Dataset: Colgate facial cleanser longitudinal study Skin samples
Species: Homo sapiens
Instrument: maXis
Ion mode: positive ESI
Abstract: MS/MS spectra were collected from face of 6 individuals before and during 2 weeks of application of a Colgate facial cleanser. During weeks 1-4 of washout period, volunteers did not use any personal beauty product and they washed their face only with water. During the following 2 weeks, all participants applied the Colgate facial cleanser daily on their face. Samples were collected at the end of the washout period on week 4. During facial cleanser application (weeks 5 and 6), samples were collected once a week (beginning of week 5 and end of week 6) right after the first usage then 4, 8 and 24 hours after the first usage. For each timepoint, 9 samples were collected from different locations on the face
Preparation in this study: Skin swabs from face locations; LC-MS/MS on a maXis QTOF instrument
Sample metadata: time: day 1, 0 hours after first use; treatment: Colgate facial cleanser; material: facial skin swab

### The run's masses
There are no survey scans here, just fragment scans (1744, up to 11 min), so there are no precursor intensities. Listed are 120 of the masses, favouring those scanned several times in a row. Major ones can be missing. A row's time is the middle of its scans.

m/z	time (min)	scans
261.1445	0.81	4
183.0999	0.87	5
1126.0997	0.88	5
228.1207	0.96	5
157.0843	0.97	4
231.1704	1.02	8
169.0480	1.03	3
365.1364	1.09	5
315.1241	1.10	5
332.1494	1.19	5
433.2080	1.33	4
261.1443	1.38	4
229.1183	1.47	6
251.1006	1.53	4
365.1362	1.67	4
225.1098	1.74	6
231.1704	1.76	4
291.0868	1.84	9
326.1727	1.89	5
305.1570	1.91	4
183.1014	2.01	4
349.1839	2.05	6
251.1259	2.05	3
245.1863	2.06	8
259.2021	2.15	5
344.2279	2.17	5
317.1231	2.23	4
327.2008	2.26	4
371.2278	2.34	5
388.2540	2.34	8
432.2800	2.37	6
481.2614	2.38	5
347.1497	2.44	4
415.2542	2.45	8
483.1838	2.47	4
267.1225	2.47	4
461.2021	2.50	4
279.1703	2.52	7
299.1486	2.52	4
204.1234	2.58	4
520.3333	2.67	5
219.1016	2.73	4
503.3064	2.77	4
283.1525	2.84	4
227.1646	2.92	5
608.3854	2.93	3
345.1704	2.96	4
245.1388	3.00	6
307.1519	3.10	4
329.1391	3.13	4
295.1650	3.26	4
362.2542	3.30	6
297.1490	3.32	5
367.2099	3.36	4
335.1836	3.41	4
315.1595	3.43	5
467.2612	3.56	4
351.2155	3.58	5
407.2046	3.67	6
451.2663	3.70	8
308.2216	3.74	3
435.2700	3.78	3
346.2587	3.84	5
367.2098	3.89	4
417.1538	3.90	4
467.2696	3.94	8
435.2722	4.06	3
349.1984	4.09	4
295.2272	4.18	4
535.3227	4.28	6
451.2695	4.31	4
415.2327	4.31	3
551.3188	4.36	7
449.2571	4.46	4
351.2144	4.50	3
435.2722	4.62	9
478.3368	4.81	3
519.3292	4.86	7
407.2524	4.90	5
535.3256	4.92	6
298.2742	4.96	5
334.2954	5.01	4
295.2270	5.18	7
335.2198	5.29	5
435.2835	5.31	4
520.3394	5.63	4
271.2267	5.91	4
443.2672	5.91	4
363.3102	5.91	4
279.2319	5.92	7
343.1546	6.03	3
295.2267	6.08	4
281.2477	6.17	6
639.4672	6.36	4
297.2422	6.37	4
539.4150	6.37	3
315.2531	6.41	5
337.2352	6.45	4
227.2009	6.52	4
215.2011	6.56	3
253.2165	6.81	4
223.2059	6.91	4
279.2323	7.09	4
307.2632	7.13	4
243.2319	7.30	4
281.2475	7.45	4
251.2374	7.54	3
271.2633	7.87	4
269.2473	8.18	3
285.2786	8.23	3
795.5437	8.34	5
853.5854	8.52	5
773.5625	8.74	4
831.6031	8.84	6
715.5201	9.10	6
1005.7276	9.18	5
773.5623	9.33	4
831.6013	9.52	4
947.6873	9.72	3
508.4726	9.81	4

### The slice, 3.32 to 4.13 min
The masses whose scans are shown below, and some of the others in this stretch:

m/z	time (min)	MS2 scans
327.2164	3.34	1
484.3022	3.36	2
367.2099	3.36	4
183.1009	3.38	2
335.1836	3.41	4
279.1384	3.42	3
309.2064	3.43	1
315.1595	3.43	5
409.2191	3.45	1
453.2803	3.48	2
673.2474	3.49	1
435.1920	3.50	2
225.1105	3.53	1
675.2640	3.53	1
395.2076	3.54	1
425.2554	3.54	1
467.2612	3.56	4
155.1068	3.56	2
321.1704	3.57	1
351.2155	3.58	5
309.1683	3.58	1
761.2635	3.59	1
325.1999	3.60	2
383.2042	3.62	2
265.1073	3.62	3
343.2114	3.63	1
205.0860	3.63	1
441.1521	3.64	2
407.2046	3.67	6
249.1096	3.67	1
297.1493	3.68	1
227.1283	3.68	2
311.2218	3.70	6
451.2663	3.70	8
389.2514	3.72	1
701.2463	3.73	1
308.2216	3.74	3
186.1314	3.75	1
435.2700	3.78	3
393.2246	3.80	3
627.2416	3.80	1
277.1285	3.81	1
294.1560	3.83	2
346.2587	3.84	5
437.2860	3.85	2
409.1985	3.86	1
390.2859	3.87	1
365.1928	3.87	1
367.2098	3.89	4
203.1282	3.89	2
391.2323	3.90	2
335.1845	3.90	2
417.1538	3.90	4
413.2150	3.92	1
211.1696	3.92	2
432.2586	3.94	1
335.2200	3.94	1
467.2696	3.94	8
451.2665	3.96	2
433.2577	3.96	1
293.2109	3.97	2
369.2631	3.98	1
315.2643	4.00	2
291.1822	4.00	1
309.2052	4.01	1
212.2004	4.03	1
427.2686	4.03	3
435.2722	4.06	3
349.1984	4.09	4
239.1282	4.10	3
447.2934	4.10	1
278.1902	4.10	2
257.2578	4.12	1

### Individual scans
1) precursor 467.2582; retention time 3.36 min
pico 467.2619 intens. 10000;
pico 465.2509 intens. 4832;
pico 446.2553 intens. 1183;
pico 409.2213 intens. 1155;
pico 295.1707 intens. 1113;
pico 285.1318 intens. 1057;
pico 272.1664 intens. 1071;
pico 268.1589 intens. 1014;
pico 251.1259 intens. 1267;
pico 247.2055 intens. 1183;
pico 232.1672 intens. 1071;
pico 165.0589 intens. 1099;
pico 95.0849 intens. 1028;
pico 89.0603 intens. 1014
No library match. No formula scored well. Low-mass fragments fit 95.0849 C7H11+, 89.0603 C4H9O2+. Often a marker: 89.0603 (polyethylene glycol unit); isomers are possible.

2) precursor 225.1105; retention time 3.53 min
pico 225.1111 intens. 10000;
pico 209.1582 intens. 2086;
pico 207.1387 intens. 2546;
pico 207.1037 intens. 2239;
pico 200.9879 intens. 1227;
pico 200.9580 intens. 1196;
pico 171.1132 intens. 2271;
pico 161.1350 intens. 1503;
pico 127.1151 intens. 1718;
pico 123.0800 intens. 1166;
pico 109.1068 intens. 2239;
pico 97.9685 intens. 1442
Tentative composition C10H18NaO4+. This scan alone may not settle the call.

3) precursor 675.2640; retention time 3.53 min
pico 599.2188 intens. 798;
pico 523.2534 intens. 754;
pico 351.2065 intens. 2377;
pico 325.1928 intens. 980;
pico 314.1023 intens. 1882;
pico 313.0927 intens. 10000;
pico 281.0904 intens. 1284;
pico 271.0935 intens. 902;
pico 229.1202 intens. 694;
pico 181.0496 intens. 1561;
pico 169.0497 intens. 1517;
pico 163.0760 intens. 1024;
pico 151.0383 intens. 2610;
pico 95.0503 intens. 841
[M+H]+ of C34H42O14; a weak lead is COc1cc(CC(CO)C(CO)Cc2ccc(OC3OC(COC(=O)c4ccc(O)c(OC)c4)C(O)C(O)C3O)c(OC)c2)ccc1O or something close to it. Class: Lignan glycosides. This scan alone may not settle the call.
Structure candidates for C34H42O14 [M+H]+, most likely first: 0.39 COc1cc(CC(CO)C(CO)Cc2ccc(OC3OC(COC(=O)c4ccc(O)c(OC)c4)C(O)C(O)C3O)c(OC)c2)ccc1O; 0.61 none of these

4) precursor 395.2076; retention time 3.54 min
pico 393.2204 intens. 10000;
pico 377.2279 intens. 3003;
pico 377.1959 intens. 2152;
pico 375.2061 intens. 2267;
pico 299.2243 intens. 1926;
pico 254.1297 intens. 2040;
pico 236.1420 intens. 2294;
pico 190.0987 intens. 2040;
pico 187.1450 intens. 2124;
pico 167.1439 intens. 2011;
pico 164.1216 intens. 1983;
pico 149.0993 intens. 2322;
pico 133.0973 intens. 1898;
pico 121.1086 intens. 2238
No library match. No formula scored well. Low-mass fragments fit 167.1439 C11H19O+, 133.0973 C5H13N2O2+.

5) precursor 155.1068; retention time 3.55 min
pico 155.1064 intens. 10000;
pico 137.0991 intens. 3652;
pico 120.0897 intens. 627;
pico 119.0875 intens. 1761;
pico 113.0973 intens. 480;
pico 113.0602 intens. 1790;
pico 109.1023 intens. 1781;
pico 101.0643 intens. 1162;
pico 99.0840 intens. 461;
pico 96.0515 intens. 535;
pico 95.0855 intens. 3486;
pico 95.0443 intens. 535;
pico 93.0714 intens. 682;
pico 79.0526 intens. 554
Ion formula C9H15O2+; adduct and structure open. This scan alone may not settle the call.

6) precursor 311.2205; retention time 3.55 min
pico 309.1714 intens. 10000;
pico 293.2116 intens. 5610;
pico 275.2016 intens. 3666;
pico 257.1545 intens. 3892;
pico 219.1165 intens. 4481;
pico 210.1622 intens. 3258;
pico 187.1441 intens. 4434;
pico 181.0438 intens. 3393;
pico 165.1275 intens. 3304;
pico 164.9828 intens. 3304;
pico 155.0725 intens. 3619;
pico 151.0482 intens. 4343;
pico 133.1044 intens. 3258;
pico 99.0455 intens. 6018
Tentative composition C18H31O4+. This scan alone may not settle the call. Much of the strong signal is not assigned to this ion.

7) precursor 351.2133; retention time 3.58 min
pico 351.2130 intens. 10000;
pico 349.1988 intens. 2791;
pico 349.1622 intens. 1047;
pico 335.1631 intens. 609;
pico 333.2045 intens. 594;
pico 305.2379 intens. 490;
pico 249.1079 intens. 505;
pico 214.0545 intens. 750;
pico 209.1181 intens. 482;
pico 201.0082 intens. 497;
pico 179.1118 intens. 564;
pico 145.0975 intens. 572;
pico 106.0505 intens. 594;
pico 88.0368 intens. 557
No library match. No formula scored well. Low-mass fragments fit 145.0975 C6H13N2O2+, 106.0505 C3H8NO3+.

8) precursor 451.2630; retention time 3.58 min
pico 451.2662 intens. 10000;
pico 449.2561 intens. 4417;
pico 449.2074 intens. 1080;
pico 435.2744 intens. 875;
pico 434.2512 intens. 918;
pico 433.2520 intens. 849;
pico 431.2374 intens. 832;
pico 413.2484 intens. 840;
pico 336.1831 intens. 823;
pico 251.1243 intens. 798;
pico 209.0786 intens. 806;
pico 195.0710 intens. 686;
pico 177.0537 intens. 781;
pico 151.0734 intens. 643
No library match. No formula scored well. Losses from the precursor: H2O to 433.2520.

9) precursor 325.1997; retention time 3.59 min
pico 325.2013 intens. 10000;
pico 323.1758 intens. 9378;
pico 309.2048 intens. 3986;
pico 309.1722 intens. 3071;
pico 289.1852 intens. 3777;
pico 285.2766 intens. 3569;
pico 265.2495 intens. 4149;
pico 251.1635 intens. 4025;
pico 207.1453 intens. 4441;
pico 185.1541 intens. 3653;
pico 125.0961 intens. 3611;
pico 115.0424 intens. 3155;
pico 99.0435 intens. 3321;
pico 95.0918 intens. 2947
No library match. No formula scored well. Low-mass fragments fit 125.0961 C8H13O+.

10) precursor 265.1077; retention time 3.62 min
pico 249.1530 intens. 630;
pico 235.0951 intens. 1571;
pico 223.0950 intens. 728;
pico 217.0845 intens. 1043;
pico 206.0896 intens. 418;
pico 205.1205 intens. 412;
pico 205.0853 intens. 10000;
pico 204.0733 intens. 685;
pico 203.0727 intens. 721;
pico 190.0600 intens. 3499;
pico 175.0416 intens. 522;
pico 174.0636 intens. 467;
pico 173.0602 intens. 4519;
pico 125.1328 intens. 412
Ion formula C14H17O5+; adduct and structure open. This scan alone may not settle the call.
Structure candidates for C14H16O5 [M+H]+, most likely first: 0.12 COC(=O)C1=C(O)CCc2c1ccc(OC)c2OC; 0.03 2-(3,4-dimethoxyphenyl)-4-methoxy-2,3-dihydropyran-6-one, COC1=CC(=O)OC(c2ccc(OC)c(OC)c2)C1; 0.85 none of these

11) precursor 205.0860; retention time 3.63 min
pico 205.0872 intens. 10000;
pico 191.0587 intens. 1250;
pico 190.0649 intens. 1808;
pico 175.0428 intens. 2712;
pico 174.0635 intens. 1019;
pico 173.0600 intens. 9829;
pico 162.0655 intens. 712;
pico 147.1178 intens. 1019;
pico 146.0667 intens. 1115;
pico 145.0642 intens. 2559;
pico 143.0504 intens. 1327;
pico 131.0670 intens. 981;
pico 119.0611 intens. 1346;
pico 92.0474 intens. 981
Assigned product ions: 173.0600 C11H9O2+, 145.0642 C10H9O+. Likely formula C12H12O3 ([M+H]+, ion C12H13O3+).
Structure candidates for C12H12O3 [M+H]+, most likely first: 0.05 1-Naphthalenol, 4,8-dimethoxy-, COc1ccc(O)c2c(OC)cccc12; 0.04 5,6-dimethoxynaphthalen-1-ol, COc1ccc2c(O)cccc2c1OC; 0.03 5,8-dimethoxynaphthalen-1-ol, COc1ccc(OC)c2c(O)cccc12; 0.88 none of these

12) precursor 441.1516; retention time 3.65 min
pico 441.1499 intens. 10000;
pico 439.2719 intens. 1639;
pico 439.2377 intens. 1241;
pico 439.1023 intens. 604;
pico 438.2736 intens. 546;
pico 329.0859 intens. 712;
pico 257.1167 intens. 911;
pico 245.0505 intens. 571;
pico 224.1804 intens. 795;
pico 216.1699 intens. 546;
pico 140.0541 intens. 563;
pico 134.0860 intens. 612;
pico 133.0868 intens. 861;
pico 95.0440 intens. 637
Tentative composition C22H26NaO8+. This scan alone may not settle the call.

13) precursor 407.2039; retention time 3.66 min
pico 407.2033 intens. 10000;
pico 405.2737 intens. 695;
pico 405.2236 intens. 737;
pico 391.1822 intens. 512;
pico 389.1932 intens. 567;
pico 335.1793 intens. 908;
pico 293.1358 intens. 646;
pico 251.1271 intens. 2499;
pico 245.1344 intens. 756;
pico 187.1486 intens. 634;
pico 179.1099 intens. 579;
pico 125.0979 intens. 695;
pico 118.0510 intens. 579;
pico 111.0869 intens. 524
Fragments: 293.1358 C14H22NaO5+, 251.1271 C14H19O4+, 187.1486 C14H19+. Tentative composition C20H32NaO7+.

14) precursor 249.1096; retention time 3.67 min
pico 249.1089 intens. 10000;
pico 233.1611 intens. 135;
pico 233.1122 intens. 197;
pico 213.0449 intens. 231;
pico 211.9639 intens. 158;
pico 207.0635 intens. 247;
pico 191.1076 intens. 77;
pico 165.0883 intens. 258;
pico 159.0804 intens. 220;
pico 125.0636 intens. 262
Fragment formulas: 207.0635 C9H12NaO4+, 191.1076 C12H15O2+, 165.0883 C8H14NaO2+, 159.0804 C11H11O+. Tentative composition C12H18NaO4+.

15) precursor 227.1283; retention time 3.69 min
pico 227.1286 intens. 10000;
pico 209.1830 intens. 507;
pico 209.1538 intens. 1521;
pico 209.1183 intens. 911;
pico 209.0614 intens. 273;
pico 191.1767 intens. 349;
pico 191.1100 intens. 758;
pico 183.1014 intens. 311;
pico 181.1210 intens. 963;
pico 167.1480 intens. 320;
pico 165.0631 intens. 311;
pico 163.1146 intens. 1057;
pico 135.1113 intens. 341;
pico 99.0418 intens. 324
Peaks explained: 209.1183 C12H17O3+, 183.1014 C10H15O3+. Tentative composition C12H19O4+.

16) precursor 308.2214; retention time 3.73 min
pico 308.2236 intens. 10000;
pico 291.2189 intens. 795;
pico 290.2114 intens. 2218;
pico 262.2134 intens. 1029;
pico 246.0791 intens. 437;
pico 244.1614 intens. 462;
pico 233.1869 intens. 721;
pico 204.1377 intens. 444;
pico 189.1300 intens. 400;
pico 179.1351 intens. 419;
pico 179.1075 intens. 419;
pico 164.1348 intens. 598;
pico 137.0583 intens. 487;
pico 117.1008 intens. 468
Fragment formulas: 290.2114 C18H28NO2+, 204.1377 C13H18NO+, 179.1075 C11H15O2+. Likely formula C18H29NO3 ([M+H]+, ion C18H30NO3+).

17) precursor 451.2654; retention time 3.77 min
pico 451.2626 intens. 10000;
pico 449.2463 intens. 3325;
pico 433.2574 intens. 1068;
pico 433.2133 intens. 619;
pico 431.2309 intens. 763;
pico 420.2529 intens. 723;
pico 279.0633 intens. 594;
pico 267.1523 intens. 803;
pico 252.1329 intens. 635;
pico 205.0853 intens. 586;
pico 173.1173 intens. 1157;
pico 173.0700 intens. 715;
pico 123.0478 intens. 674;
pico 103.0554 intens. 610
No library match. No formula scored well. Low-mass fragments fit 173.1173 C9H17O3+.

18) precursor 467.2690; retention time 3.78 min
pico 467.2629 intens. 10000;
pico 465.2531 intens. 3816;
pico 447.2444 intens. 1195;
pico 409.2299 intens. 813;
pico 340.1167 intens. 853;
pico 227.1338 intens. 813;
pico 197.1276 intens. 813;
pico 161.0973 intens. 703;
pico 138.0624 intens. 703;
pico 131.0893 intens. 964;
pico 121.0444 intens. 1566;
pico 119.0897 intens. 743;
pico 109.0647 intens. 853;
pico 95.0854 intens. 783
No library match. No formula scored well. Low-mass fragments fit 109.0647 C7H9O+, 95.0854 C7H11+.

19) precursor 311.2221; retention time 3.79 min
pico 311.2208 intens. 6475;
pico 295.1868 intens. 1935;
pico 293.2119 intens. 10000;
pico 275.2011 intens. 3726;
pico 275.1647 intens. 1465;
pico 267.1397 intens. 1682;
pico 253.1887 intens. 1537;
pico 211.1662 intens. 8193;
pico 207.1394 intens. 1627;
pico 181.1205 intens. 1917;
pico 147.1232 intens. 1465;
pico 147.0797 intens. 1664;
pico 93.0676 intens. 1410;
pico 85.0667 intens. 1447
Assigned ions: 293.2119 C18H29O3+, 275.2011 C18H27O2+, 147.0797 C10H11O+. Likely formula C18H30O4 ([M+H]+, ion C18H31O4+).

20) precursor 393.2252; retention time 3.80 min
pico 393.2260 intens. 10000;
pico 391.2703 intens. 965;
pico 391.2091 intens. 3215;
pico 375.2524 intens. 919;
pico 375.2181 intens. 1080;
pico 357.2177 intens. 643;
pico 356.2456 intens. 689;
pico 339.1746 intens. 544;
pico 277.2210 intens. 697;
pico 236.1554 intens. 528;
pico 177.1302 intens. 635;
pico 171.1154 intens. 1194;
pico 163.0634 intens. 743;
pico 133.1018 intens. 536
Tentative composition C20H34NaO6+.

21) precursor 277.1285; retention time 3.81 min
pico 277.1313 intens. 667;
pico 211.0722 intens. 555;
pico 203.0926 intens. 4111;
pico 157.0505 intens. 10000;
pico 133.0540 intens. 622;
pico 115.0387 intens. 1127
[M+H]+ of C12H20O7; a weak lead is Triethyl citrate, CCOC(=O)CC(O)(CC(=O)OCC)C(=O)OCC or something close to it. Another ion of the same compound would help confirm this.

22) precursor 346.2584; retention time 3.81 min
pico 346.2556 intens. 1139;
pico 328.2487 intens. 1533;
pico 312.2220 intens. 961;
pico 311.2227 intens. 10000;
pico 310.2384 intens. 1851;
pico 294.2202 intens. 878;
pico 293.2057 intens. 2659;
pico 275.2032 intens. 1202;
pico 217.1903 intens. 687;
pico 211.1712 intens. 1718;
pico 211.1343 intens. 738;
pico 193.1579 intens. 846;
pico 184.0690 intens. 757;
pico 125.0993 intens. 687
Peaks explained: 328.2487 C18H34NO4+, 311.2227 C18H31O4+, 310.2384 C18H32NO3+. Tentative composition C18H36NO5+.

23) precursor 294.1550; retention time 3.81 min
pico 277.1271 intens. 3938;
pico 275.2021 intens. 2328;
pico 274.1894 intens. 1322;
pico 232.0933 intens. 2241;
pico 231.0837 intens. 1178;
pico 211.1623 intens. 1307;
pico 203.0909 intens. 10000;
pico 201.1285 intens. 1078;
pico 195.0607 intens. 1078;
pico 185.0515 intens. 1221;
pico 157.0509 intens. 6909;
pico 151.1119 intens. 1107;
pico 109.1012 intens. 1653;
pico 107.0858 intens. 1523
Comes out with scan 21, and the two masses fit one molecule, C12H20O7, as [M+H]+ there and [M+NH4]+ here. Peaks explained: 203.0909 C9H15O5+, 109.1012 C8H13+, 107.0858 C8H11+. [M+NH4]+ of C12H20O7; best candidate, uncertain: Triethyl citrate, CCOC(=O)CC(O)(CC(=O)OCC)C(=O)OCC.

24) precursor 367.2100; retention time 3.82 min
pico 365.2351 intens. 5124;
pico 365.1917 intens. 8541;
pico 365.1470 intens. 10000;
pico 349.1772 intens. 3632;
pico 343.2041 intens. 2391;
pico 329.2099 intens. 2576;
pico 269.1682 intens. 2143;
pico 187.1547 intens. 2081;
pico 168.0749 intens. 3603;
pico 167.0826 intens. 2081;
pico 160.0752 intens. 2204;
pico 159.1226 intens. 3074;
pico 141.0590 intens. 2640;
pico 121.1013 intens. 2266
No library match. No formula scored well. Low-mass fragments fit 121.1013 C9H13+.

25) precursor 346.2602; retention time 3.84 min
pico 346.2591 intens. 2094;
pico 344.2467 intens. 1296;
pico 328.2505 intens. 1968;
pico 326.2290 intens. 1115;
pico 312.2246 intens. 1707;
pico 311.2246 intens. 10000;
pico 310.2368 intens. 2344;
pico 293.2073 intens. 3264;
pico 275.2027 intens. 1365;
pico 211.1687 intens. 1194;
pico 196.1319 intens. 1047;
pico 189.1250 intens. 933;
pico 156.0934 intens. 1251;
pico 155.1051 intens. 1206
Ion formula C18H36NO5+; adduct and structure open. This scan alone may not settle the call.

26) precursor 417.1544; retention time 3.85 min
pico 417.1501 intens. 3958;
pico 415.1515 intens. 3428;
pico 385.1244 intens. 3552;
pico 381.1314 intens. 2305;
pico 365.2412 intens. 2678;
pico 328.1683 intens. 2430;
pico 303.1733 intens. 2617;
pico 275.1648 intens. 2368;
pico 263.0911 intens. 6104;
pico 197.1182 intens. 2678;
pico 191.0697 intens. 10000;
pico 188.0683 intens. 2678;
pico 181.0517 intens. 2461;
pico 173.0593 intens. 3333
Peaks explained: 263.0911 C14H15O5+, 197.1182 C11H17O3+, 191.0697 C11H11O3+, 173.0593 C11H9O2+. Tentative composition C22H25O8+.

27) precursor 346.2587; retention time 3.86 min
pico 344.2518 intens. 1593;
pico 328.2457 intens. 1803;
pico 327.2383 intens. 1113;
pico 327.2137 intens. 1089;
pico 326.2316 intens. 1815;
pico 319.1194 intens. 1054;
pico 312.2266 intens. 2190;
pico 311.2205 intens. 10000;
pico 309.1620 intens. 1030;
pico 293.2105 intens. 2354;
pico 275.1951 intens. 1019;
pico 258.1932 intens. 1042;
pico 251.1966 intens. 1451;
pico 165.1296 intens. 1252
Tentative composition C18H36NO5+.

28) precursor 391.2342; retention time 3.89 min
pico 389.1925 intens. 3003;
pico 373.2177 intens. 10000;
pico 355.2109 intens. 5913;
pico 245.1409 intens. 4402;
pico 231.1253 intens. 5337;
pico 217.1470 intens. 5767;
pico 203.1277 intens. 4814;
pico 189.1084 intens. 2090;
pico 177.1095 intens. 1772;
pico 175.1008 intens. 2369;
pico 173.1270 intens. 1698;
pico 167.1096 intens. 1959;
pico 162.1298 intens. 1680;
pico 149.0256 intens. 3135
Tentative composition C19H35O8+. This scan alone may not settle the call. Much of the strong signal is not assigned to this ion.

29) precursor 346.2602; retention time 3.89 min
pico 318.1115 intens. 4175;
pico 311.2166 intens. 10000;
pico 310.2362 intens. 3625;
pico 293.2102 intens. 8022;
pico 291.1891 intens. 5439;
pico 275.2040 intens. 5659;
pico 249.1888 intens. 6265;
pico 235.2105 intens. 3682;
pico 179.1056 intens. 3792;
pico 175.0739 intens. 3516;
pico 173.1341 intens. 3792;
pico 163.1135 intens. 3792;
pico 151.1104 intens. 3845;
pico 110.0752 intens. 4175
Tentative composition C18H36NO5+. This scan alone may not settle the call. Much of the strong signal is not assigned to this ion.

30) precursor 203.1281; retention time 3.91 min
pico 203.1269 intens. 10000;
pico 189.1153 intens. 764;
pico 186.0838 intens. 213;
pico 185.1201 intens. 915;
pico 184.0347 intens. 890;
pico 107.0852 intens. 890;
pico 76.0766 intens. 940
Tentative composition C10H19O4+.

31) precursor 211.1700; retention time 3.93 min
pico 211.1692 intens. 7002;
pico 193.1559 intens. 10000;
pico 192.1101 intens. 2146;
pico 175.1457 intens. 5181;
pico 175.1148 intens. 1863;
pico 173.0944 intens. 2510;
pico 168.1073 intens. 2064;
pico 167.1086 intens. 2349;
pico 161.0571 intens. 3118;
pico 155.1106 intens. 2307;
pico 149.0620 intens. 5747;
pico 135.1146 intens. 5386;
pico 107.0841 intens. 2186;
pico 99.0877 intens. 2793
Ion formula C13H23O2+; adduct and structure open. This scan alone may not settle the call. Much of the strong signal is not assigned to this ion.

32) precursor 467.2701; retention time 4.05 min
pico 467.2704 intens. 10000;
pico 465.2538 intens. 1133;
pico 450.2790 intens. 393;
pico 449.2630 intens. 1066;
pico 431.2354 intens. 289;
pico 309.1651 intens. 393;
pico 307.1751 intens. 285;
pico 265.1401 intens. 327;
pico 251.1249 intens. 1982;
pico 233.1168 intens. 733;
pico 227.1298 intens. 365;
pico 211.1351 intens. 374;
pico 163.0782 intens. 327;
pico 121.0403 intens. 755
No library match. No formula scored well.

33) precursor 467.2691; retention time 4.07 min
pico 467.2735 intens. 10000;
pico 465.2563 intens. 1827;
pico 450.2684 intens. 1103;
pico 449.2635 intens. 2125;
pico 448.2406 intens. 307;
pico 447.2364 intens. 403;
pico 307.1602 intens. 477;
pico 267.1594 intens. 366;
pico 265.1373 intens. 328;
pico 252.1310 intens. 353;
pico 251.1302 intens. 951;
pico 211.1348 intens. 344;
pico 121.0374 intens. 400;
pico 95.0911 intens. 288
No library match. No formula scored well.

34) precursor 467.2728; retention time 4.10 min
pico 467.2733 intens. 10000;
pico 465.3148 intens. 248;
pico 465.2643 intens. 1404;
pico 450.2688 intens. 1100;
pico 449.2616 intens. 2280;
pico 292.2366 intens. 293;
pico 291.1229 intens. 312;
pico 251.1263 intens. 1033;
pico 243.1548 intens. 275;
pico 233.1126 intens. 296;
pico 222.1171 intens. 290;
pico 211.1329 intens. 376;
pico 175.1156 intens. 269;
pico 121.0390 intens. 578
Assigned ions: 449.2616 C22H38N2NaO6+, 251.1263 C12H20NaO4+, 211.1329 C12H19O3+, 121.0390 C6H5N2O+. Tentative composition C22H40N2NaO7+.
Structure candidates for C22H40N2O7 [M+Na]+, most likely first: 0.38 Broussonetine J, CC(=O)N1CCCCC1C(O)C(O)CCCCCCC1C(O)C(O)C(CO)N1C(C)=O; 0.62 none of these

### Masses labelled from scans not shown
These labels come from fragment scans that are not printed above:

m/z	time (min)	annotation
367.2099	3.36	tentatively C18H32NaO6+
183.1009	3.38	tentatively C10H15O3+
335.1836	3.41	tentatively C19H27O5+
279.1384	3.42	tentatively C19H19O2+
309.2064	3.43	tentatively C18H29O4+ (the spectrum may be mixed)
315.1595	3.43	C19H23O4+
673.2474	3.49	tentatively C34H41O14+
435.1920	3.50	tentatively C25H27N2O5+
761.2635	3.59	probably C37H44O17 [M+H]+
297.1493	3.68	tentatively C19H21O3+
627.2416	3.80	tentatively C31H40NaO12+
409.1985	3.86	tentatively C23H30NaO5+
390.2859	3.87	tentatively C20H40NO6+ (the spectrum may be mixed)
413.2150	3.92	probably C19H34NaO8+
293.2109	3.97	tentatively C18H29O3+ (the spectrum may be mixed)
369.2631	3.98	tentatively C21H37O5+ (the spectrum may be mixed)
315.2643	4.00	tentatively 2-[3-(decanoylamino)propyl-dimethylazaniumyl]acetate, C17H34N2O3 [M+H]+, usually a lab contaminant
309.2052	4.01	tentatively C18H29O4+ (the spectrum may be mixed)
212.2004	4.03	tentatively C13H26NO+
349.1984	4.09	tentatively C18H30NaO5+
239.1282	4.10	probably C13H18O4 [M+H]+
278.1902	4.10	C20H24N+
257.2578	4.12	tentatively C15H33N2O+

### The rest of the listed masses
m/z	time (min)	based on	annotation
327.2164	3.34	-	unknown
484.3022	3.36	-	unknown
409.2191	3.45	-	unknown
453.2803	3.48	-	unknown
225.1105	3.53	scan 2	tentatively C10H18NaO4+
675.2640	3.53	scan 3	tentatively COc1cc(CC(CO)C(CO)Cc2ccc(OC3OC(COC(=O)c4ccc(O)c(OC)c4)C(O)C(O)C3O)c(OC)c2)ccc1O or an isomer, C34H42O14 [M+H]+
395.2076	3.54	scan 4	unknown
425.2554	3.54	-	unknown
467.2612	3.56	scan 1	unknown
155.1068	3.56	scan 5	probably C9H15O2+
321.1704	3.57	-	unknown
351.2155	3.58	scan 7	unknown
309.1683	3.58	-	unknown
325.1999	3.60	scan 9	unknown
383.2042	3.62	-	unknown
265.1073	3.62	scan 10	probably C14H17O5+
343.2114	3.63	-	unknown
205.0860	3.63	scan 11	probably C12H12O3 [M+H]+
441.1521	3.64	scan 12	tentatively C22H26NaO8+
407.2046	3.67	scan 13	tentatively C20H32NaO7+
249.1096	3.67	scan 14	tentatively C12H18NaO4+
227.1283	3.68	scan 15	tentatively C12H19O4+
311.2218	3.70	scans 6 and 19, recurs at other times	probably C18H30O4 [M+H]+ (perhaps background, or a peak's tail)
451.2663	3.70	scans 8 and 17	unknown
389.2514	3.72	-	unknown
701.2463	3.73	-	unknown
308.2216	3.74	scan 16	probably C18H29NO3 [M+H]+
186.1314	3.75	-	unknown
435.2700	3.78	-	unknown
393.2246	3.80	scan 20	tentatively C20H34NaO6+
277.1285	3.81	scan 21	tentatively Triethyl citrate or an isomer, C12H20O7 [M+H]+, usually a lab contaminant
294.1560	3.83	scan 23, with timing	probably [M+NH4]+ of the molecule that gives 277.1285 (tentatively Triethyl citrate or an isomer), usually a lab contaminant
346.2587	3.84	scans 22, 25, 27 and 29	tentatively C18H36NO5+
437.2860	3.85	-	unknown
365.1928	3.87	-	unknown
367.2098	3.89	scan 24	unknown
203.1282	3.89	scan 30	tentatively C10H19O4+
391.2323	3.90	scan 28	tentatively C19H35O8+ (the spectrum may be mixed)
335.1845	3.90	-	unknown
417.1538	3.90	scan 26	tentatively C22H25O8+
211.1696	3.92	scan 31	probably C13H23O2+ (the spectrum may be mixed)
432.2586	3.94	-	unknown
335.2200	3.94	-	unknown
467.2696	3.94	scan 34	tentatively C22H40N2NaO7+
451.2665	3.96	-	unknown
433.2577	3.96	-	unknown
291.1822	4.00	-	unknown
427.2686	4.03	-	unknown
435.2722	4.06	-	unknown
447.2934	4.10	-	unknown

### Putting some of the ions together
- At 3.81 min, 2 masses probably come from one molecule, tentatively Triethyl citrate or an isomer (C12H20O7), usually a lab contaminant: 277.1285 [M+H]+ and 294.1560 [M+NH4]+.